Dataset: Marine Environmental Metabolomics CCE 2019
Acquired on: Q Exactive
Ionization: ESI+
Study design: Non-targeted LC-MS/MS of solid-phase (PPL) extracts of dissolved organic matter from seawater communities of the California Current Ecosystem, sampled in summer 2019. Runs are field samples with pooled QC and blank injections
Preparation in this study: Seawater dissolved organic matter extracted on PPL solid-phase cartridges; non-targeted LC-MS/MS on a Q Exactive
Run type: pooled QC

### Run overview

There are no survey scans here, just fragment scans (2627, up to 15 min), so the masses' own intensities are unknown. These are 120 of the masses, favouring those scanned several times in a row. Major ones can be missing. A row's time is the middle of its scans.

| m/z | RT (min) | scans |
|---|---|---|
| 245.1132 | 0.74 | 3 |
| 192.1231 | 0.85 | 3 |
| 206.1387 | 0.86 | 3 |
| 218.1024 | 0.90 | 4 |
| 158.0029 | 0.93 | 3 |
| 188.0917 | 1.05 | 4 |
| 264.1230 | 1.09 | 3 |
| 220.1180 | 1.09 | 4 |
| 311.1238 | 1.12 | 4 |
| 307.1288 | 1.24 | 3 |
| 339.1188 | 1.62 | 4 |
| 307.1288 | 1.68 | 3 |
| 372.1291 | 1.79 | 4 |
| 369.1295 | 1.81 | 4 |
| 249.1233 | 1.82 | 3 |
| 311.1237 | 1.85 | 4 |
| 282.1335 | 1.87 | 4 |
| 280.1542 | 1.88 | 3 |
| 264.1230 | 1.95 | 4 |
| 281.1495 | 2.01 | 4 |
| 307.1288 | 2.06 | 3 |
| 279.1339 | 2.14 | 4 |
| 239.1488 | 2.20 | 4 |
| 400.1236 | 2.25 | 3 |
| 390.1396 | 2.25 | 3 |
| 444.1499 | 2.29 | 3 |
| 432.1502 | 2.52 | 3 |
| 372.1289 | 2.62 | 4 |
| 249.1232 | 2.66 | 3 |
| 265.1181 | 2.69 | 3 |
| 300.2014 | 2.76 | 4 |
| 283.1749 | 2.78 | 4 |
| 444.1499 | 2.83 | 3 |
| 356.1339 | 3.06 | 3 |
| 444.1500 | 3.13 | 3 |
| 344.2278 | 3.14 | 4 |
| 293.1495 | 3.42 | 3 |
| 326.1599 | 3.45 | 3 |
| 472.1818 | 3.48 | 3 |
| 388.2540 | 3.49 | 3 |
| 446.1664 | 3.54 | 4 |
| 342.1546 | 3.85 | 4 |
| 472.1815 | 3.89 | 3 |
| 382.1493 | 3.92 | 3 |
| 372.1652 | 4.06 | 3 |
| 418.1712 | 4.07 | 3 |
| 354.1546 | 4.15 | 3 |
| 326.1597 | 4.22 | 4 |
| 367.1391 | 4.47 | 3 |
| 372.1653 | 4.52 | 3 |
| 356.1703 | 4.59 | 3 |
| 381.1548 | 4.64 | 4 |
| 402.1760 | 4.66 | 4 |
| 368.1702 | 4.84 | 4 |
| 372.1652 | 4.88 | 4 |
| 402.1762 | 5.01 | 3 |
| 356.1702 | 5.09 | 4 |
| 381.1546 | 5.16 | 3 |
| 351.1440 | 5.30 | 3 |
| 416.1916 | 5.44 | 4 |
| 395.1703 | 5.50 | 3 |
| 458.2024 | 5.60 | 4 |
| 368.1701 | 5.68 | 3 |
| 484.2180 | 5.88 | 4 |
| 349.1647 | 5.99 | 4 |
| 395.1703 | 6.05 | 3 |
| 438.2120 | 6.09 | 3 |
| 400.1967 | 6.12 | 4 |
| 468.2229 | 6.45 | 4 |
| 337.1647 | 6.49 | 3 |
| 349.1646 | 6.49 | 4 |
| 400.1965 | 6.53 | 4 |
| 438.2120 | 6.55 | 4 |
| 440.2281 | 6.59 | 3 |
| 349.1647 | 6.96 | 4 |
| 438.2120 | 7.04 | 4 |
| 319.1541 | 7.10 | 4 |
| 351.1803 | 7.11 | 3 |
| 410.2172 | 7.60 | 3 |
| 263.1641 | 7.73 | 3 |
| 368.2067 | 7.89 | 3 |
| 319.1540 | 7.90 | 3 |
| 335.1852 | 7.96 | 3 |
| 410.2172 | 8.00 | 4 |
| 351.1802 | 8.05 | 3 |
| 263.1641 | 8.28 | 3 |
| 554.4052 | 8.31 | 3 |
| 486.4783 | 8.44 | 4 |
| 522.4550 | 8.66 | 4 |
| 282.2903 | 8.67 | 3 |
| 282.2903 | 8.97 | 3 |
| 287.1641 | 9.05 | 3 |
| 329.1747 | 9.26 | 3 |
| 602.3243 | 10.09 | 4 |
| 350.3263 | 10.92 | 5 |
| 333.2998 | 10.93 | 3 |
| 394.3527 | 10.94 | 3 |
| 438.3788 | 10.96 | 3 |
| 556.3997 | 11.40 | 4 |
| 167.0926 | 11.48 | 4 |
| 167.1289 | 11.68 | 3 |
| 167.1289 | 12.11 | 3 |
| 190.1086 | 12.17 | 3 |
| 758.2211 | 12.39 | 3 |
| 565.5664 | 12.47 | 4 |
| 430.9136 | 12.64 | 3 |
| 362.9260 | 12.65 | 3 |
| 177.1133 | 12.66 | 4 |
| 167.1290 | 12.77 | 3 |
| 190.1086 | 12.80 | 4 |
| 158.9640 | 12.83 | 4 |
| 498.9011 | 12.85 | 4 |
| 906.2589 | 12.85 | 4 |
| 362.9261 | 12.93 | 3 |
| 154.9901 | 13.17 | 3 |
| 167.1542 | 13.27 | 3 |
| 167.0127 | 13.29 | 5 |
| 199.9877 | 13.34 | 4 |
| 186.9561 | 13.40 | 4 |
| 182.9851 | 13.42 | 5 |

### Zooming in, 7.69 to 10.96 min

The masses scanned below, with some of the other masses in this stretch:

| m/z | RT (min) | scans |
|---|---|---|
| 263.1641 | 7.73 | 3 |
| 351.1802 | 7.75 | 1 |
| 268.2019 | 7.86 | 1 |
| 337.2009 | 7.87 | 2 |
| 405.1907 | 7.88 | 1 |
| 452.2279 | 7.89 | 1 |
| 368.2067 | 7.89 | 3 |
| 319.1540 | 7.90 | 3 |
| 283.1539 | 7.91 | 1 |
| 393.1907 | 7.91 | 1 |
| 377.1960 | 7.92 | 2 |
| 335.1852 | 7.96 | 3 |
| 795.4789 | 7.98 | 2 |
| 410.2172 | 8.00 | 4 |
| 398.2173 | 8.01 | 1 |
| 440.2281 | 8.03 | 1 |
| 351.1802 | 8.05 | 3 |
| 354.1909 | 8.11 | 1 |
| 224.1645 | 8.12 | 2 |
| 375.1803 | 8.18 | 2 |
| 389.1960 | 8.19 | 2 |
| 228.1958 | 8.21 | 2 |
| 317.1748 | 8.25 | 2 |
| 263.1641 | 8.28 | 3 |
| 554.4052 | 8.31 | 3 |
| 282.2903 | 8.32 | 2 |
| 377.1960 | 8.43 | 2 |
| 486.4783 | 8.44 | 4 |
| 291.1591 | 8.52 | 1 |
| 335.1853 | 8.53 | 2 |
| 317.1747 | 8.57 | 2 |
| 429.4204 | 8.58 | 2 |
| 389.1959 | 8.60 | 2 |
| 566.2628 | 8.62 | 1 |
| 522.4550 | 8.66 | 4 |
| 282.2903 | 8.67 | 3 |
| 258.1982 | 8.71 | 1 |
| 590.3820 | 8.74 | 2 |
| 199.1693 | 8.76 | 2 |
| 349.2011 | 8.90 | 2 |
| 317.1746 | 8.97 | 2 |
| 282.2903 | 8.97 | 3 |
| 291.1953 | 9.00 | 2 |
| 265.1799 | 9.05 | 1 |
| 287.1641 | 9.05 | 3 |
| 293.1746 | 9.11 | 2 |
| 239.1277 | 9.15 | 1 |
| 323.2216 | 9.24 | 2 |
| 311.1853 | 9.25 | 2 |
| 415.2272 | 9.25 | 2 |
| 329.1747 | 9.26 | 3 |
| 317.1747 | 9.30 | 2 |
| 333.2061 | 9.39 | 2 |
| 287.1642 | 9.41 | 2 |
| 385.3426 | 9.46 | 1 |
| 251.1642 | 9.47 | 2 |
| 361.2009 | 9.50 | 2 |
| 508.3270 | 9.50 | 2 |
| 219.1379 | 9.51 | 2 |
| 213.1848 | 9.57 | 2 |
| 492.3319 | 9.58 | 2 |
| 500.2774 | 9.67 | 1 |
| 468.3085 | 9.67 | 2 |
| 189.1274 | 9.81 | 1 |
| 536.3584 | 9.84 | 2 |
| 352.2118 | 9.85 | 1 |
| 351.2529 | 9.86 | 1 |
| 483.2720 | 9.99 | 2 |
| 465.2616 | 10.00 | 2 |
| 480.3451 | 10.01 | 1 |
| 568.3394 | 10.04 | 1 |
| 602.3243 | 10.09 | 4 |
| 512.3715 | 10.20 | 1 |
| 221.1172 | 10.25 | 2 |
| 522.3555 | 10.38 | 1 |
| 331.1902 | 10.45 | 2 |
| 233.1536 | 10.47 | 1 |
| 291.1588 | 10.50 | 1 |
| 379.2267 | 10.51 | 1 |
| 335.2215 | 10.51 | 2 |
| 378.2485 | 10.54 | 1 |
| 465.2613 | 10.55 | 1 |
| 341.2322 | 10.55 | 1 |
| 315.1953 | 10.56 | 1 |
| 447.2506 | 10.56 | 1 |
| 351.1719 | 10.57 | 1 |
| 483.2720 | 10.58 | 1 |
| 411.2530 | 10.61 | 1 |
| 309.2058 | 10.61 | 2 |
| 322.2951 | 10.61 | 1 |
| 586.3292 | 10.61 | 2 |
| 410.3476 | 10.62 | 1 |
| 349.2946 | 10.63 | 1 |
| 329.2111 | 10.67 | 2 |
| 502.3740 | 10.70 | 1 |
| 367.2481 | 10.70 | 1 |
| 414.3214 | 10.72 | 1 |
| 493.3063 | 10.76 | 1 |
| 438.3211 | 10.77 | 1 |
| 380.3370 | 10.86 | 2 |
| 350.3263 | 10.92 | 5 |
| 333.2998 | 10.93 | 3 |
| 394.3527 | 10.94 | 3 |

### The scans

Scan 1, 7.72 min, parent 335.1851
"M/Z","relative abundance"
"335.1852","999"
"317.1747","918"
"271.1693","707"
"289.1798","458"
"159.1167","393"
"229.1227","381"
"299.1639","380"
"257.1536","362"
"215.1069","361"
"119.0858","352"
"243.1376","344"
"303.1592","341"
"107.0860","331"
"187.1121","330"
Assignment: The ion is C19H27O5+. Confidence 0.99.
Peak assignments: 335.1852: precursor | 303.1592: C18H23O4+ | 271.1693: C18H23O2+ | 257.1536: C17H21O2+ | 229.1227: C15H17O2+ | 215.1069: C14H15O2+ | 187.1121: C13H15O+ | 159.1167: C12H15+ | 119.0858: C9H11+ | 107.0860: C8H11+

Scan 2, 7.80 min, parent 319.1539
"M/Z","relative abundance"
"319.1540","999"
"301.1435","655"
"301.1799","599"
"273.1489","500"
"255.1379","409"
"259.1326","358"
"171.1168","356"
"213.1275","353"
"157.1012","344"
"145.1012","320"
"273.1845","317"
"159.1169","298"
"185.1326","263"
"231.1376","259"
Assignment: C18H23O5+; most likely C18H22O5 as [M+H]+. No structure assigned. Confidence 0.88.
Peak assignments: 319.1540: precursor | 273.1489: C17H21O3+ | 255.1379: C17H19O2+ | 213.1275: C15H17O+ | 185.1326: C14H17+ | 171.1168: C13H15+ | 159.1169: C12H15+ | 157.1012: C12H13+

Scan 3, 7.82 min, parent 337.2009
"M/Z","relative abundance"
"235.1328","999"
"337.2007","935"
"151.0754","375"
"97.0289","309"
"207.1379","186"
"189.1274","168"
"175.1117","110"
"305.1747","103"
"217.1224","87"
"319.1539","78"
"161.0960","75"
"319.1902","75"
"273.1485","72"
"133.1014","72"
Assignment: C19H29O5+; most likely C19H28O5 as [M+H]+. No structure assigned. Confidence 0.82.
Peak assignments: 337.2007: precursor | 273.1485: C17H21O3+ | 235.1328: C14H19O3+ | 217.1224: C14H17O2+ | 207.1379: C13H19O2+ | 189.1274: C13H17O+ | 175.1117: C12H15O+ | 161.0960: C11H13O+ | 151.0754: C9H11O2+ | 97.0289: C5H5O2+

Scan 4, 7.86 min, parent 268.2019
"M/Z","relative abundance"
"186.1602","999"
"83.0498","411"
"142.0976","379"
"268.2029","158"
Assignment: Best ion formula, uncertain: C14H26N3O2+. Confidence 0.88.
Peak assignments: 268.2029: precursor | 186.1602: C9H20N3O+ | 142.0976: C6H12N3O+ | 83.0498: C5H7O+

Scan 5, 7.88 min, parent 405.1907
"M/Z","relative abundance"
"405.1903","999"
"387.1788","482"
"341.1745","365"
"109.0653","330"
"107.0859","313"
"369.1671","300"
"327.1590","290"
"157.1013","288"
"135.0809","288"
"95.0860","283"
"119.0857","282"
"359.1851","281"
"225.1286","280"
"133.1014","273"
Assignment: C22H29O7+; most likely C22H28O7 as [M+H]+. No structure assigned. Confidence 0.85.
Peak assignments: 405.1903: precursor | 225.1286: C16H17O+ | 157.1013: C12H13+ | 135.0809: C9H11O+ | 119.0857: C9H11+ | 109.0653: C7H9O+ | 107.0859: C8H11+ | 95.0860: C7H11+

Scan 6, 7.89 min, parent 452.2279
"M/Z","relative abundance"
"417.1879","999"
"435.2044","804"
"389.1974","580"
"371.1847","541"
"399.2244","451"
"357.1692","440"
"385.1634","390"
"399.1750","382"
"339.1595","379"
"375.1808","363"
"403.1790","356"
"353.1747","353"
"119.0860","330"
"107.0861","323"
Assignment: The ion is C23H34NO8+. Confidence 1.00.
Peak assignments: 389.1974: C22H29O6+ | 375.1808: C21H27O6+ | 339.1595: C21H23O4+ | 119.0860: C9H11+ | 107.0861: C8H11+

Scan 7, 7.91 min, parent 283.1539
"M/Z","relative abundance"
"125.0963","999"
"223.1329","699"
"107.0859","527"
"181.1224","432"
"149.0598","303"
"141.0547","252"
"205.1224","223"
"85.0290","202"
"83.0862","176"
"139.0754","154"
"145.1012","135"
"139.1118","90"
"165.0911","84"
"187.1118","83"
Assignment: C15H23O5+; most likely C15H22O5 as [M+H]+. No structure assigned. Confidence 0.89.
Peak assignments: 223.1329: C13H19O3+ | 205.1224: C13H17O2+ | 187.1118: C13H15O+ | 181.1224: C11H17O2+ | 165.0911: C10H13O2+ | 149.0598: C9H9O2+ | 141.0547: C7H9O3+ | 139.1118: C9H15O+ | 139.0754: C8H11O2+ | 125.0963: C8H13O+ | 107.0859: C8H11+ | 85.0290: C4H5O2+ | 83.0862: C6H11+

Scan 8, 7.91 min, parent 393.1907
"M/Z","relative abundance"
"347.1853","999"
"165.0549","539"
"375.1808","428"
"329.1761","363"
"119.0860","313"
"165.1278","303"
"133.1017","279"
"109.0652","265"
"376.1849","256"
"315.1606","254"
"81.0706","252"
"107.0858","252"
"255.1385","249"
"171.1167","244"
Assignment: C21H29O7+; most likely C21H28O7 as [M+H]+. No structure assigned. Confidence 0.89.
Peak assignments: 375.1808: C21H27O6+ | 329.1761: C20H25O4+ | 315.1606: C19H23O4+ | 255.1385: C17H19O2+ | 171.1167: C13H15+ | 165.1278: C11H17O+ | 165.0549: C9H9O3+ | 119.0860: C9H11+ | 109.0652: C7H9O+ | 107.0858: C8H11+ | 81.0706: C6H9+

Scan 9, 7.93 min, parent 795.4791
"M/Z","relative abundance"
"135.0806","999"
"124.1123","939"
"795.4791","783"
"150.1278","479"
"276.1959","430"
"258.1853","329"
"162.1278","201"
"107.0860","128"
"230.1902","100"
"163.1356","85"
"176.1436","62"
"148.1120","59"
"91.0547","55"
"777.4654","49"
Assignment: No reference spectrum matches. No confident formula. Fragments with one fitting formula: 162.1278 C11H16N+, 150.1278 C10H16N+, 135.0806 C9H11O+, 124.1123 C8H14N+, 107.0860 C8H11+, 91.0547 C7H7+.

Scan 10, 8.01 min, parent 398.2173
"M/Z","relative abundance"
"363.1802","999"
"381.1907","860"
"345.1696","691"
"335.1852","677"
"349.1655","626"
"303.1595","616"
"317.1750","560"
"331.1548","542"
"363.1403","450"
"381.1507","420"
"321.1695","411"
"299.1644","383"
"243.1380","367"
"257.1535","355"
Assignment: C20H32NO7+; most likely C20H28O7 as [M+NH4]+. No structure assigned. Confidence 0.97.
Peak assignments: 349.1655: C19H25O6+ | 331.1548: C19H23O5+ | 317.1750: C19H25O4+ | 303.1595: C18H23O4+ | 299.1644: C19H23O3+

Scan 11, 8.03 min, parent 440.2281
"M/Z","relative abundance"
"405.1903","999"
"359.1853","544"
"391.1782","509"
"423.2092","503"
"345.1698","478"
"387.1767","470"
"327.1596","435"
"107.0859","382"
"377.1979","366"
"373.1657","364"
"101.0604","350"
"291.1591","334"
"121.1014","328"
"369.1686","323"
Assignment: C22H34NO8+; most likely C22H30O8 as [M+NH4]+. No structure assigned. Confidence 0.96.
Peak assignments: 377.1979: C21H29O6+ | 373.1657: C21H25O6+ | 345.1698: C20H25O5+ | 327.1596: C20H23O4+ | 291.1591: C17H23O4+ | 121.1014: C9H13+ | 107.0859: C8H11+ | 101.0604: C5H9O2+

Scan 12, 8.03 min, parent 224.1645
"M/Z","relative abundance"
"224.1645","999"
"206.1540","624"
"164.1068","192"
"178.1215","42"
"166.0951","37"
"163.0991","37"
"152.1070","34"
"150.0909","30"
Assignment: C13H22NO2+; most likely C13H21NO2 as [M+H]+. No structure assigned. Confidence 0.85.
Peak assignments: 224.1645: precursor | 206.1540: C13H20NO+ | 164.1068: C10H14NO+ | 152.1070: C9H14NO+

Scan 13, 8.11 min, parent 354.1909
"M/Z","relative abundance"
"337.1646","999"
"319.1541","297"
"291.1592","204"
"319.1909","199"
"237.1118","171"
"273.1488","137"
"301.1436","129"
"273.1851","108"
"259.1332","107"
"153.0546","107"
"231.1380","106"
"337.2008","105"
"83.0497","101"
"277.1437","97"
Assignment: C18H28NO6+; most likely C18H24O6 as [M+NH4]+. No structure assigned.

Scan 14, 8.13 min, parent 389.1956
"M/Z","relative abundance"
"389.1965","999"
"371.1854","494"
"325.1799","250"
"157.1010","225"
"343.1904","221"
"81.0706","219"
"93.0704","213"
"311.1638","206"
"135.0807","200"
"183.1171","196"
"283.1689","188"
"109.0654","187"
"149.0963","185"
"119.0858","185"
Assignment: The ion is C22H29O6+. Confidence 0.99.
Peak assignments: 389.1965: precursor | 183.1171: C14H15+ | 157.1010: C12H13+ | 149.0963: C10H13O+ | 135.0807: C9H11O+ | 119.0858: C9H11+ | 109.0654: C7H9O+ | 93.0704: C7H9+ | 81.0706: C6H9+

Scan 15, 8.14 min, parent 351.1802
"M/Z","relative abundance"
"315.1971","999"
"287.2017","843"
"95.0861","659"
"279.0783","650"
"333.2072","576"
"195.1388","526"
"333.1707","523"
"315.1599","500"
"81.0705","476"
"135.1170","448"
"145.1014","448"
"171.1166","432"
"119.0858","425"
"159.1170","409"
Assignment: C19H27O6+; most likely C19H26O6 as [M+H]+. No structure assigned. Confidence 0.83.
Peak assignments: 333.1707: C19H25O5+ | 315.1599: C19H23O4+ | 195.1388: C12H19O2+ | 171.1166: C13H15+ | 159.1170: C12H15+ | 135.1170: C10H15+ | 119.0858: C9H11+ | 95.0861: C7H11+ | 81.0705: C6H9+

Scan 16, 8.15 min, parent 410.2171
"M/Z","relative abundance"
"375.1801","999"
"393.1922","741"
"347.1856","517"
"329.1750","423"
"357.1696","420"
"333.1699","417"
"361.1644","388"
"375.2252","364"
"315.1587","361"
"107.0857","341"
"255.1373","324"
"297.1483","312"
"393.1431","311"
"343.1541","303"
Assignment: C21H32NO7+; most likely C21H28O7 as [M+NH4]+. No structure assigned. Confidence 0.96.
Peak assignments: 393.1922: C21H29O7+ | 347.1856: C20H27O5+ | 333.1699: C19H25O5+ | 329.1750: C20H25O4+ | 107.0857: C8H11+

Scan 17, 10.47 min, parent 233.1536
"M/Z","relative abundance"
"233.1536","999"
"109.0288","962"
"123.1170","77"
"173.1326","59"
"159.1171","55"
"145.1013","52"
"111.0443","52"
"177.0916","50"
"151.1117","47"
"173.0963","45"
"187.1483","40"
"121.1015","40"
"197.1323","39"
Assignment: The ion is C15H21O2+. Confidence 1.00.
Peak assignments: 233.1536: precursor | 197.1323: C15H17+ | 187.1483: C14H19+ | 177.0916: C11H13O2+ | 173.1326: C13H17+ | 173.0963: C12H13O+ | 159.1171: C12H15+ | 151.1117: C10H15O+ | 123.1170: C9H15+ | 121.1015: C9H13+ | 111.0443: C6H7O2+ | 109.0288: C6H5O2+

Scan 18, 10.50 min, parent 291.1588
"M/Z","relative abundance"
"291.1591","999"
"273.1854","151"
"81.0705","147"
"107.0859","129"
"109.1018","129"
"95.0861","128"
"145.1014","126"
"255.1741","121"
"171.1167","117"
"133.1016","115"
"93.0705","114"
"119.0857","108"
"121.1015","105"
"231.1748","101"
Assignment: Best ion formula, uncertain: C17H23O4+. Confidence 0.87.
Peak assignments: 291.1591: precursor | 171.1167: C13H15+ | 121.1015: C9H13+ | 119.0857: C9H11+ | 109.1018: C8H13+ | 107.0859: C8H11+ | 95.0861: C7H11+ | 93.0705: C7H9+ | 81.0705: C6H9+

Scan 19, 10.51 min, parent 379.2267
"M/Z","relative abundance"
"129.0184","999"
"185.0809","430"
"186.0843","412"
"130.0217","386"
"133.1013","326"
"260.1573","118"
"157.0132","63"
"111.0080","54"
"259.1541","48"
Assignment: The ion is C25H31O3+. A better scan would help confirm this. Much of the strong signal is not assigned to this ion.

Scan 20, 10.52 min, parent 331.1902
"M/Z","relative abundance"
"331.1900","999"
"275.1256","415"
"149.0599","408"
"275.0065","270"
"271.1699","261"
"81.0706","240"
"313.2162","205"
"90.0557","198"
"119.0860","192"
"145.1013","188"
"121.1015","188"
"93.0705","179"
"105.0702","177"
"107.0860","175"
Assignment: Best ion formula, uncertain: C20H27O4+. Confidence 0.77.
Peak assignments: 331.1900: precursor | 271.1699: C18H23O2+ | 149.0599: C9H9O2+ | 121.1015: C9H13+ | 119.0860: C9H11+ | 107.0860: C8H11+ | 105.0702: C8H9+ | 93.0705: C7H9+ | 81.0706: C6H9+

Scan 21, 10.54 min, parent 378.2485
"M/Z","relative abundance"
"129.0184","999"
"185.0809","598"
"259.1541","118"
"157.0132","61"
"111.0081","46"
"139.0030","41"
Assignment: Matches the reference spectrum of Tributyl citrate. Formula C18H32O7, ion [M+NH4]+, structure CCCCOC(=O)CC(O)(CC(=O)OCCCC)C(=O)OCCCC. Class: Organic acids and derivatives > Carboxylic acids and derivatives.
Peak assignments: 259.1541: C13H23O5+ | 185.0809: C9H13O4+ | 157.0132: C6H5O5+ | 129.0184: C5H5O4+ | 111.0081: C5H3O3+

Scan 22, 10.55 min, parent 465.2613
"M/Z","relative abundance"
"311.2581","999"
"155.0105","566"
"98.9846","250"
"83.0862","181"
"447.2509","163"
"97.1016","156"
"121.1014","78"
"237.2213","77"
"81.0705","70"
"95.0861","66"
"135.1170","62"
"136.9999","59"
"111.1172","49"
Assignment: Best ion formula, uncertain: C22H42O8P+. Confidence 0.81. Likely class: Glycerophospholipids.
Peak assignments: 447.2509: C22H40O7P+ | 237.2213: C16H29O+ | 155.0105: C3H8O5P+ | 136.9999: C3H6O4P+ | 135.1170: C10H15+ | 121.1014: C9H13+ | 111.1172: C8H15+ | 98.9846: H4O4P+ | 97.1016: C7H13+ | 95.0861: C7H11+ | 83.0862: C6H11+ | 81.0705: C6H9+

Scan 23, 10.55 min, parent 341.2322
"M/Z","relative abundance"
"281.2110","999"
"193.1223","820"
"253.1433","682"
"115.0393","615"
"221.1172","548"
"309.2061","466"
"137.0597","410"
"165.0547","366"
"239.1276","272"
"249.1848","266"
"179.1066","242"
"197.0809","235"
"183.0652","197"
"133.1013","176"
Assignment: C19H33O5+; most likely C19H32O5 as [M+H]+. No structure assigned. Confidence 0.90.
Peak assignments: 249.1848: C16H25O2+ | 197.0809: C10H13O4+ | 193.1223: C12H17O2+ | 183.0652: C9H11O4+ | 179.1066: C11H15O2+ | 165.0547: C9H9O3+ | 137.0597: C8H9O2+ | 115.0393: C5H7O3+

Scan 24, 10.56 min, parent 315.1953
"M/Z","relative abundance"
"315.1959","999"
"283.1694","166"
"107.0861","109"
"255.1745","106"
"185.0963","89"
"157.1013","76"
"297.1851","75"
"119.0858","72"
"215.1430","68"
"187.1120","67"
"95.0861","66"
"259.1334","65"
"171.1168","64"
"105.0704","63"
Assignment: The ion is C20H27O3+. Confidence 1.00.
Peak assignments: 315.1959: precursor | 297.1851: C20H25O2+ | 283.1694: C19H23O2+ | 259.1334: C16H19O3+ | 255.1745: C18H23O+ | 215.1430: C15H19O+ | 187.1120: C13H15O+ | 185.0963: C13H13O+ | 171.1168: C13H15+ | 157.1013: C12H13+ | 119.0858: C9H11+ | 107.0861: C8H11+ | 105.0704: C8H9+ | 95.0861: C7H11+

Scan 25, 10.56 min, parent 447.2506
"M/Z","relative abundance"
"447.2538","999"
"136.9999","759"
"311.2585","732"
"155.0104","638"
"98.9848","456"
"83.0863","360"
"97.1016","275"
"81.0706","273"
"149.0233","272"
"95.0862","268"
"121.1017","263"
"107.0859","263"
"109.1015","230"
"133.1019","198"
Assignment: Best ion formula, uncertain: C22H40O7P+. Confidence 0.78. Likely class: Glycerophospholipids.
Peak assignments: 447.2538: precursor | 311.2585: C19H35O3+ | 155.0104: C3H8O5P+ | 149.0233: C8H5O3+ | 136.9999: C3H6O4P+ | 121.1017: C9H13+ | 109.1015: C8H13+ | 107.0859: C8H11+ | 98.9848: H4O4P+ | 97.1016: C7H13+ | 95.0862: C7H11+ | 83.0863: C6H11+ | 81.0706: C6H9+

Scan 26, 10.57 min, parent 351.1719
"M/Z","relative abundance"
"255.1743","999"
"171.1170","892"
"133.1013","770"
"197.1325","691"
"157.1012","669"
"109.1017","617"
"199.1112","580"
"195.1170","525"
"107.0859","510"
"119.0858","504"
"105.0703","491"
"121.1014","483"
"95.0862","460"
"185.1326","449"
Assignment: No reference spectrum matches. No confident formula. Fragments with one fitting formula: 171.1170 C13H15+, 157.1012 C12H13+, 121.1014 C9H13+, 119.0858 C9H11+, 109.1017 C8H13+, 107.0859 C8H11+, 105.0703 C8H9+, 95.0862 C7H11+.

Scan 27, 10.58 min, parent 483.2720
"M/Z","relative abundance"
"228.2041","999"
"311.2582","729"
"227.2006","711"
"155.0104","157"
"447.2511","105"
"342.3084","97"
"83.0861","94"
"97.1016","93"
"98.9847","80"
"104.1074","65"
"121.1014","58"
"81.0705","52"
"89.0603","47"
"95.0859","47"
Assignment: The ion is C22H44O9P+. Confidence 0.98. Likely class: Glycerophospholipids.
Peak assignments: 447.2511: C22H40O7P+ | 311.2582: C19H35O3+ | 227.2006: C14H27O2+ | 155.0104: C3H8O5P+ | 121.1014: C9H13+ | 98.9847: H4O4P+ | 97.1016: C7H13+ | 95.0859: C7H11+ | 89.0603: C4H9O2+ | 83.0861: C6H11+ | 81.0705: C6H9+

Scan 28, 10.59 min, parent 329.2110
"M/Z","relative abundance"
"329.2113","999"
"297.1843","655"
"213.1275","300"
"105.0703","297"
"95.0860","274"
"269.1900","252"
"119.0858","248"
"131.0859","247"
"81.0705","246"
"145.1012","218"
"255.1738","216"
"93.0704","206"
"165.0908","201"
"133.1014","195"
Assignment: The ion is C21H29O3+. Confidence 1.00.
Peak assignments: 329.2113: precursor | 269.1900: C19H25O+ | 213.1275: C15H17O+ | 165.0908: C10H13O2+ | 131.0859: C10H11+ | 119.0858: C9H11+ | 105.0703: C8H9+ | 95.0860: C7H11+ | 93.0704: C7H9+ | 81.0705: C6H9+

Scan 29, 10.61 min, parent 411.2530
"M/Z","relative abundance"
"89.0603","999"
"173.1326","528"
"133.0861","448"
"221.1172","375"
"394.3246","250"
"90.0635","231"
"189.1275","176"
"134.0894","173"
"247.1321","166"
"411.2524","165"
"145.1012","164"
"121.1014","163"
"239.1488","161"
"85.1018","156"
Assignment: The ion is C26H35O4+. A better scan would help confirm this. Confidence 0.92.
Peak assignments: 411.2524: precursor | 221.1172: C13H17O3+ | 189.1275: C13H17O+ | 173.1326: C13H17+ | 121.1014: C9H13+ | 85.1018: C6H13+

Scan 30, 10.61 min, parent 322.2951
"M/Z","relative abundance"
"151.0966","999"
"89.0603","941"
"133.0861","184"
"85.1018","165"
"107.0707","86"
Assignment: Tentatively 2-[2-(2-undecoxyethoxy)ethoxy]ethanol, CCCCCCCCCCCOCCOCCOCCO or a related isomer (C17H36O4, [M+NH4]+). Confidence 0.69. Likely class: Organooxygen compounds.
Peak assignments: 151.0966: C6H15O4+ | 107.0707: C4H11O3+ | 85.1018: C6H13+

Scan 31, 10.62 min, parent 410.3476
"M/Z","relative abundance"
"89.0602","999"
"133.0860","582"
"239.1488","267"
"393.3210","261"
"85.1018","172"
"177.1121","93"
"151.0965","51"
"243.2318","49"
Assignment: Tentatively 2-[2-[2-[2-(2-undecoxyethoxy)ethoxy]ethoxy]ethoxy]ethanol, CCCCCCCCCCCOCCOCCOCCOCCOCCO or a related isomer (C21H44O6, [M+NH4]+). Confidence 0.66. Likely class: Organooxygen compounds.
Peak assignments: 239.1488: C10H23O6+ | 151.0965: C6H15O4+ | 85.1018: C6H13+

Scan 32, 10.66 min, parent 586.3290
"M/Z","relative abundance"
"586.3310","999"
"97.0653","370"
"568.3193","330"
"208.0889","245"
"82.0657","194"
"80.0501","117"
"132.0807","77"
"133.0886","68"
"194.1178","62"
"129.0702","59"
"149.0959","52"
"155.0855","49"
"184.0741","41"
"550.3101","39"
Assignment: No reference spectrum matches. No confident formula. Precursor loses H2O to 568.3193, 2 H2O to 550.3101. Fragments with one fitting formula: 129.0702 C10H9+, 97.0653 C6H9O+, 82.0657 C5H8N+, 80.0501 C5H6N+.

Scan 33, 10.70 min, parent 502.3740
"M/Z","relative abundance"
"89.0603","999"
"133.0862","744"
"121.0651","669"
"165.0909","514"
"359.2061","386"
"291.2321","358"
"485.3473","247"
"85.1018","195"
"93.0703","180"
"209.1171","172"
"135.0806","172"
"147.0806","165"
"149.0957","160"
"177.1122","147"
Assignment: C27H52NO7+; most likely C27H48O7 as [M+NH4]+. No structure assigned. Confidence 0.97. Likely class: Benzene and substituted derivatives.
Peak assignments: 209.1171: C12H17O3+ | 165.0909: C10H13O2+ | 149.0957: C10H13O+ | 147.0806: C10H11O+ | 135.0806: C9H11O+ | 121.0651: C8H9O+ | 93.0703: C7H9+ | 85.1018: C6H13+
Possible structures for C27H48O7 [M+NH4]+ (probability): CCCCCCC(C)(C)c1ccc(OCCOCCOCCOCCOCCOCCO)cc1, p=21% | CCCCCCCCCc1ccc(OCCOCCOCCOCCOCCOCCO)cc1, p=14% | none of these, p=65%

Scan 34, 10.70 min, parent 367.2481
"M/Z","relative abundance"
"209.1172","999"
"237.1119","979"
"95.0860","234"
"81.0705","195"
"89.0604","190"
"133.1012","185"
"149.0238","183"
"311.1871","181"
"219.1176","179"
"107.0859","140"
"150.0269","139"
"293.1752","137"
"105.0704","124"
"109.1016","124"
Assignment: C21H35O5+; most likely C21H34O5 as [M+H]+. No structure assigned. Confidence 0.74.
Peak assignments: 311.1871: C17H27O5+ | 293.1752: C17H25O4+ | 209.1172: C12H17O3+ | 149.0238: C8H5O3+ | 109.1016: C8H13+ | 107.0859: C8H11+ | 105.0704: C8H9+ | 95.0860: C7H11+ | 81.0705: C6H9+

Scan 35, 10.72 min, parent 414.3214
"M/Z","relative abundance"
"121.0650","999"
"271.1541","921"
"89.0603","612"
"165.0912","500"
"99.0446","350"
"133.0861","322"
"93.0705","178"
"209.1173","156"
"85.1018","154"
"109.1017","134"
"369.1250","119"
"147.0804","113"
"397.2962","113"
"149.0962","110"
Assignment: C23H44NO5+; most likely C23H40O5 as [M+NH4]+. No structure assigned. Confidence 0.96.
Peak assignments: 397.2962: C23H41O5+ | 271.1541: C14H23O5+ | 209.1173: C12H17O3+ | 165.0912: C10H13O2+ | 149.0962: C10H13O+ | 147.0804: C10H11O+ | 121.0650: C8H9O+ | 109.1017: C8H13+ | 99.0446: C5H7O2+ | 93.0705: C7H9+ | 85.1018: C6H13+

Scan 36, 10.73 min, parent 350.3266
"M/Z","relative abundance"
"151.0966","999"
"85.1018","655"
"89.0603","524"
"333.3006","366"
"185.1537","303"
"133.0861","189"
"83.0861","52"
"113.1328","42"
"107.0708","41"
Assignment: Tentatively 2-[2-(2-tridecoxyethoxy)ethoxy]ethanol, CCCCCCCCCCCCCOCCOCCOCCO or a related isomer (C19H40O4, [M+NH4]+). Confidence 0.57. Likely class: Organooxygen compounds.
Peak assignments: 333.3006: C19H41O4+ | 185.1537: C11H21O2+ | 151.0966: C6H15O4+ | 113.1328: C8H17+ | 107.0708: C4H11O3+ | 85.1018: C6H13+ | 83.0861: C6H11+

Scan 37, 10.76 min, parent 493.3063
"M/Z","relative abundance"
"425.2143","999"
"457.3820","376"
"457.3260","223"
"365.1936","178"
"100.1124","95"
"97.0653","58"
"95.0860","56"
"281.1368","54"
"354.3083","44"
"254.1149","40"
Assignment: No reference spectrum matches. No confident formula. Fragments with one fitting formula: 100.1124 C6H14N+, 97.0653 C6H9O+, 95.0860 C7H11+.

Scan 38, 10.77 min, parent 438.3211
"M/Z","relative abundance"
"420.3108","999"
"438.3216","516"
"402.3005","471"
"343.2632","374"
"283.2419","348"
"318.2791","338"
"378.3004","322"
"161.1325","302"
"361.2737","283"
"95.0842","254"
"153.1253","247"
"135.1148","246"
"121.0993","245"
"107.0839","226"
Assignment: The ion is C25H44NO5+.

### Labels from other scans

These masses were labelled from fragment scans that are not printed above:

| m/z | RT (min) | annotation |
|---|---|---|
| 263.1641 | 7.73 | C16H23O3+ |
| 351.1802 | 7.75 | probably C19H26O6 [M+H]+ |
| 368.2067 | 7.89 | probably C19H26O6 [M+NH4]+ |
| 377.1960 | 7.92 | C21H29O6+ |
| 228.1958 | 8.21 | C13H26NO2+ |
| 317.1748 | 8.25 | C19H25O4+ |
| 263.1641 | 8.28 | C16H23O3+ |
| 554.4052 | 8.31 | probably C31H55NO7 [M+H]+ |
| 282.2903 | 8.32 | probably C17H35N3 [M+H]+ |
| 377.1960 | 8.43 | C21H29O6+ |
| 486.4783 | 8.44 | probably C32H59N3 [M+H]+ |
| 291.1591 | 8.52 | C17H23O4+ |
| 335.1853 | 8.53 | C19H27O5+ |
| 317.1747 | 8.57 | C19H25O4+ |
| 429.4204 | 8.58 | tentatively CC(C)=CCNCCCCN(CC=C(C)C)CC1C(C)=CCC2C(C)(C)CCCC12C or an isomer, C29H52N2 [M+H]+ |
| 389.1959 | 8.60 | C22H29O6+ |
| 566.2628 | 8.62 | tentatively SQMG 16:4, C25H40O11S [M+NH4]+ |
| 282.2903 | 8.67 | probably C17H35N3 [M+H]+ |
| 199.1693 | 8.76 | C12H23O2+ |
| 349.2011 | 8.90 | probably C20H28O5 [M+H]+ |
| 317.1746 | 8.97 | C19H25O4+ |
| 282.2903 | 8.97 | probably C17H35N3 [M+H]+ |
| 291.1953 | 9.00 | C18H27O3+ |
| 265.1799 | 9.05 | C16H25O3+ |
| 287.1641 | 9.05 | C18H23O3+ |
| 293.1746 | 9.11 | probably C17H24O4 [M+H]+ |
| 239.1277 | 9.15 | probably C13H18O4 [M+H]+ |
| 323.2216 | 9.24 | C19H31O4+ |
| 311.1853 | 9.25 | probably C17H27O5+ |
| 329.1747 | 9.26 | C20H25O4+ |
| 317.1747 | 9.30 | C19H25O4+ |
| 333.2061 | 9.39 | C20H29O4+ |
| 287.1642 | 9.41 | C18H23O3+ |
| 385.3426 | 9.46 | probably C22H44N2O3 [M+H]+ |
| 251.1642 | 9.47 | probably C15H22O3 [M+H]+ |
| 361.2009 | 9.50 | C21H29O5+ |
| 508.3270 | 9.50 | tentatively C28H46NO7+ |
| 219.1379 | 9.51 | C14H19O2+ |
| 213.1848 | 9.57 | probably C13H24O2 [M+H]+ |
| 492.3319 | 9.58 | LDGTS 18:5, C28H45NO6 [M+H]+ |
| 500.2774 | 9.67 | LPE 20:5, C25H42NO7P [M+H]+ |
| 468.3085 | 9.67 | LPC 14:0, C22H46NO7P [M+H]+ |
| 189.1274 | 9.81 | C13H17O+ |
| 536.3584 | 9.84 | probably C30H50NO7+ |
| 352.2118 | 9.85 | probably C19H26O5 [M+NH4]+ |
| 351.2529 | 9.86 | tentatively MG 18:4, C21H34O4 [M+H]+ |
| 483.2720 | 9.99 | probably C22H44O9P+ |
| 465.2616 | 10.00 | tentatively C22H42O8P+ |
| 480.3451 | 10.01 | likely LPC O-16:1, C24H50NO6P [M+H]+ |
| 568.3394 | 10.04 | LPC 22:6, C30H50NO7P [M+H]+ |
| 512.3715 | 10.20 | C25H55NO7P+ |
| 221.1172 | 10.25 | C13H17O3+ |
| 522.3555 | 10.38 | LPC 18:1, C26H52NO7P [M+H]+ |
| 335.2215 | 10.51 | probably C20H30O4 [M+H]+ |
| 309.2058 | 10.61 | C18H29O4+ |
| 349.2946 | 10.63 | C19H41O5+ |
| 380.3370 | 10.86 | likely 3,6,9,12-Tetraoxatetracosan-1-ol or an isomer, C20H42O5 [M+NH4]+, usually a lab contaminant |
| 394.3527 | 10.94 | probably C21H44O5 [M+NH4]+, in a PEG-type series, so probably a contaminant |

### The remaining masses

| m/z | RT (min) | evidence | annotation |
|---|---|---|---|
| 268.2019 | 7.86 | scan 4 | tentatively C14H26N3O2+ |
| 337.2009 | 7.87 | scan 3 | probably C19H28O5 [M+H]+ |
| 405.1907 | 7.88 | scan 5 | probably C22H28O7 [M+H]+ |
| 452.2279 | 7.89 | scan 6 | C23H34NO8+ |
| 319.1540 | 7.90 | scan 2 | probably C18H22O5 [M+H]+ |
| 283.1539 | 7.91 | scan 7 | probably C15H22O5 [M+H]+ |
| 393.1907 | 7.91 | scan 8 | probably C21H28O7 [M+H]+ |
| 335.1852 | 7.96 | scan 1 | C19H27O5+ |
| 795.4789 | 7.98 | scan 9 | no label |
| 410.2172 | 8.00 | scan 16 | probably C21H28O7 [M+NH4]+ |
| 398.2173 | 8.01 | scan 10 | probably C20H28O7 [M+NH4]+ |
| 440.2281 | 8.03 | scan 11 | probably C22H30O8 [M+NH4]+ |
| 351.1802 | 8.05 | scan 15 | probably C19H26O6 [M+H]+ |
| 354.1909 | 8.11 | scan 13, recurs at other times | probably C18H24O6 [M+NH4]+ (perhaps background, or a peak's tail) |
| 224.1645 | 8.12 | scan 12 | probably C13H21NO2 [M+H]+ |
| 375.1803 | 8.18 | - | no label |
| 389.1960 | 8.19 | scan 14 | C22H29O6+ |
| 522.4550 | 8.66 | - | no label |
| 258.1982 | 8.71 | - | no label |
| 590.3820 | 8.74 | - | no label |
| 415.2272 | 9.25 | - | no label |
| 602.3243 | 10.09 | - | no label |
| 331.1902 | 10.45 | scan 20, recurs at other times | tentatively C20H27O4+ (perhaps background, or a peak's tail) |
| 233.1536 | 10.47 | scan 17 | C15H21O2+ |
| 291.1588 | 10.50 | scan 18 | tentatively C17H23O4+ |
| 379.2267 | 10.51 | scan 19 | probably C25H31O3+ (the spectrum may be mixed) |
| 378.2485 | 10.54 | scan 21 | putatively Tributyl citrate, C18H32O7 [M+NH4]+, usually a lab contaminant |
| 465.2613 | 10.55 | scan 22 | tentatively C22H42O8P+ |
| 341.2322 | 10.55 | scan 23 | probably C19H32O5 [M+H]+ |
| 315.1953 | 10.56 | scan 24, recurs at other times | C20H27O3+ (perhaps background, or a peak's tail) |
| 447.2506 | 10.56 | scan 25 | tentatively C22H40O7P+ |
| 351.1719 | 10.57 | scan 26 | no label |
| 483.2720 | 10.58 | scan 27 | C22H44O9P+ |
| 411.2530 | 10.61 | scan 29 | probably C26H35O4+ |
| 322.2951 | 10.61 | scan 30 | tentatively 2-[2-(2-undecoxyethoxy)ethoxy]ethanol or an isomer, C17H36O4 [M+NH4]+, usually a lab contaminant |
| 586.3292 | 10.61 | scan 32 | no label |
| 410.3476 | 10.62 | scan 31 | tentatively 2-[2-[2-[2-(2-undecoxyethoxy)ethoxy]ethoxy]ethoxy]ethanol or an isomer, C21H44O6 [M+NH4]+, usually a lab contaminant |
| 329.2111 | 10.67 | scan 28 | C21H29O3+ |
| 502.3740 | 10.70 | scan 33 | probably C27H48O7 [M+NH4]+, in a PEG-type series, so probably a contaminant |
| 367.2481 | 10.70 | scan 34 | probably C21H34O5 [M+H]+ |
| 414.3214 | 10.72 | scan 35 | probably C23H40O5 [M+NH4]+, in a PEG-type series, so probably a contaminant |
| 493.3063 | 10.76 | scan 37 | no label |
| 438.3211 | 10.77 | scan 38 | probably C25H44NO5+ |
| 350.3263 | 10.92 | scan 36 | tentatively 2-[2-(2-tridecoxyethoxy)ethoxy]ethanol or an isomer, C19H40O4 [M+NH4]+, usually a lab contaminant |
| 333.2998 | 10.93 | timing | probably [M+H]+ of the molecule that gives 350.3263 (tentatively 2-[2-(2-tridecoxyethoxy)ethoxy]ethanol or an isomer), usually a lab contaminant |

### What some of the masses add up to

- At 10.92 min, 2 masses probably come from one molecule, tentatively 2-[2-(2-tridecoxyethoxy)ethoxy]ethanol or an isomer (C19H40O4), usually a lab contaminant: 350.3263 [M+NH4]+ and 333.2998 [M+H]+.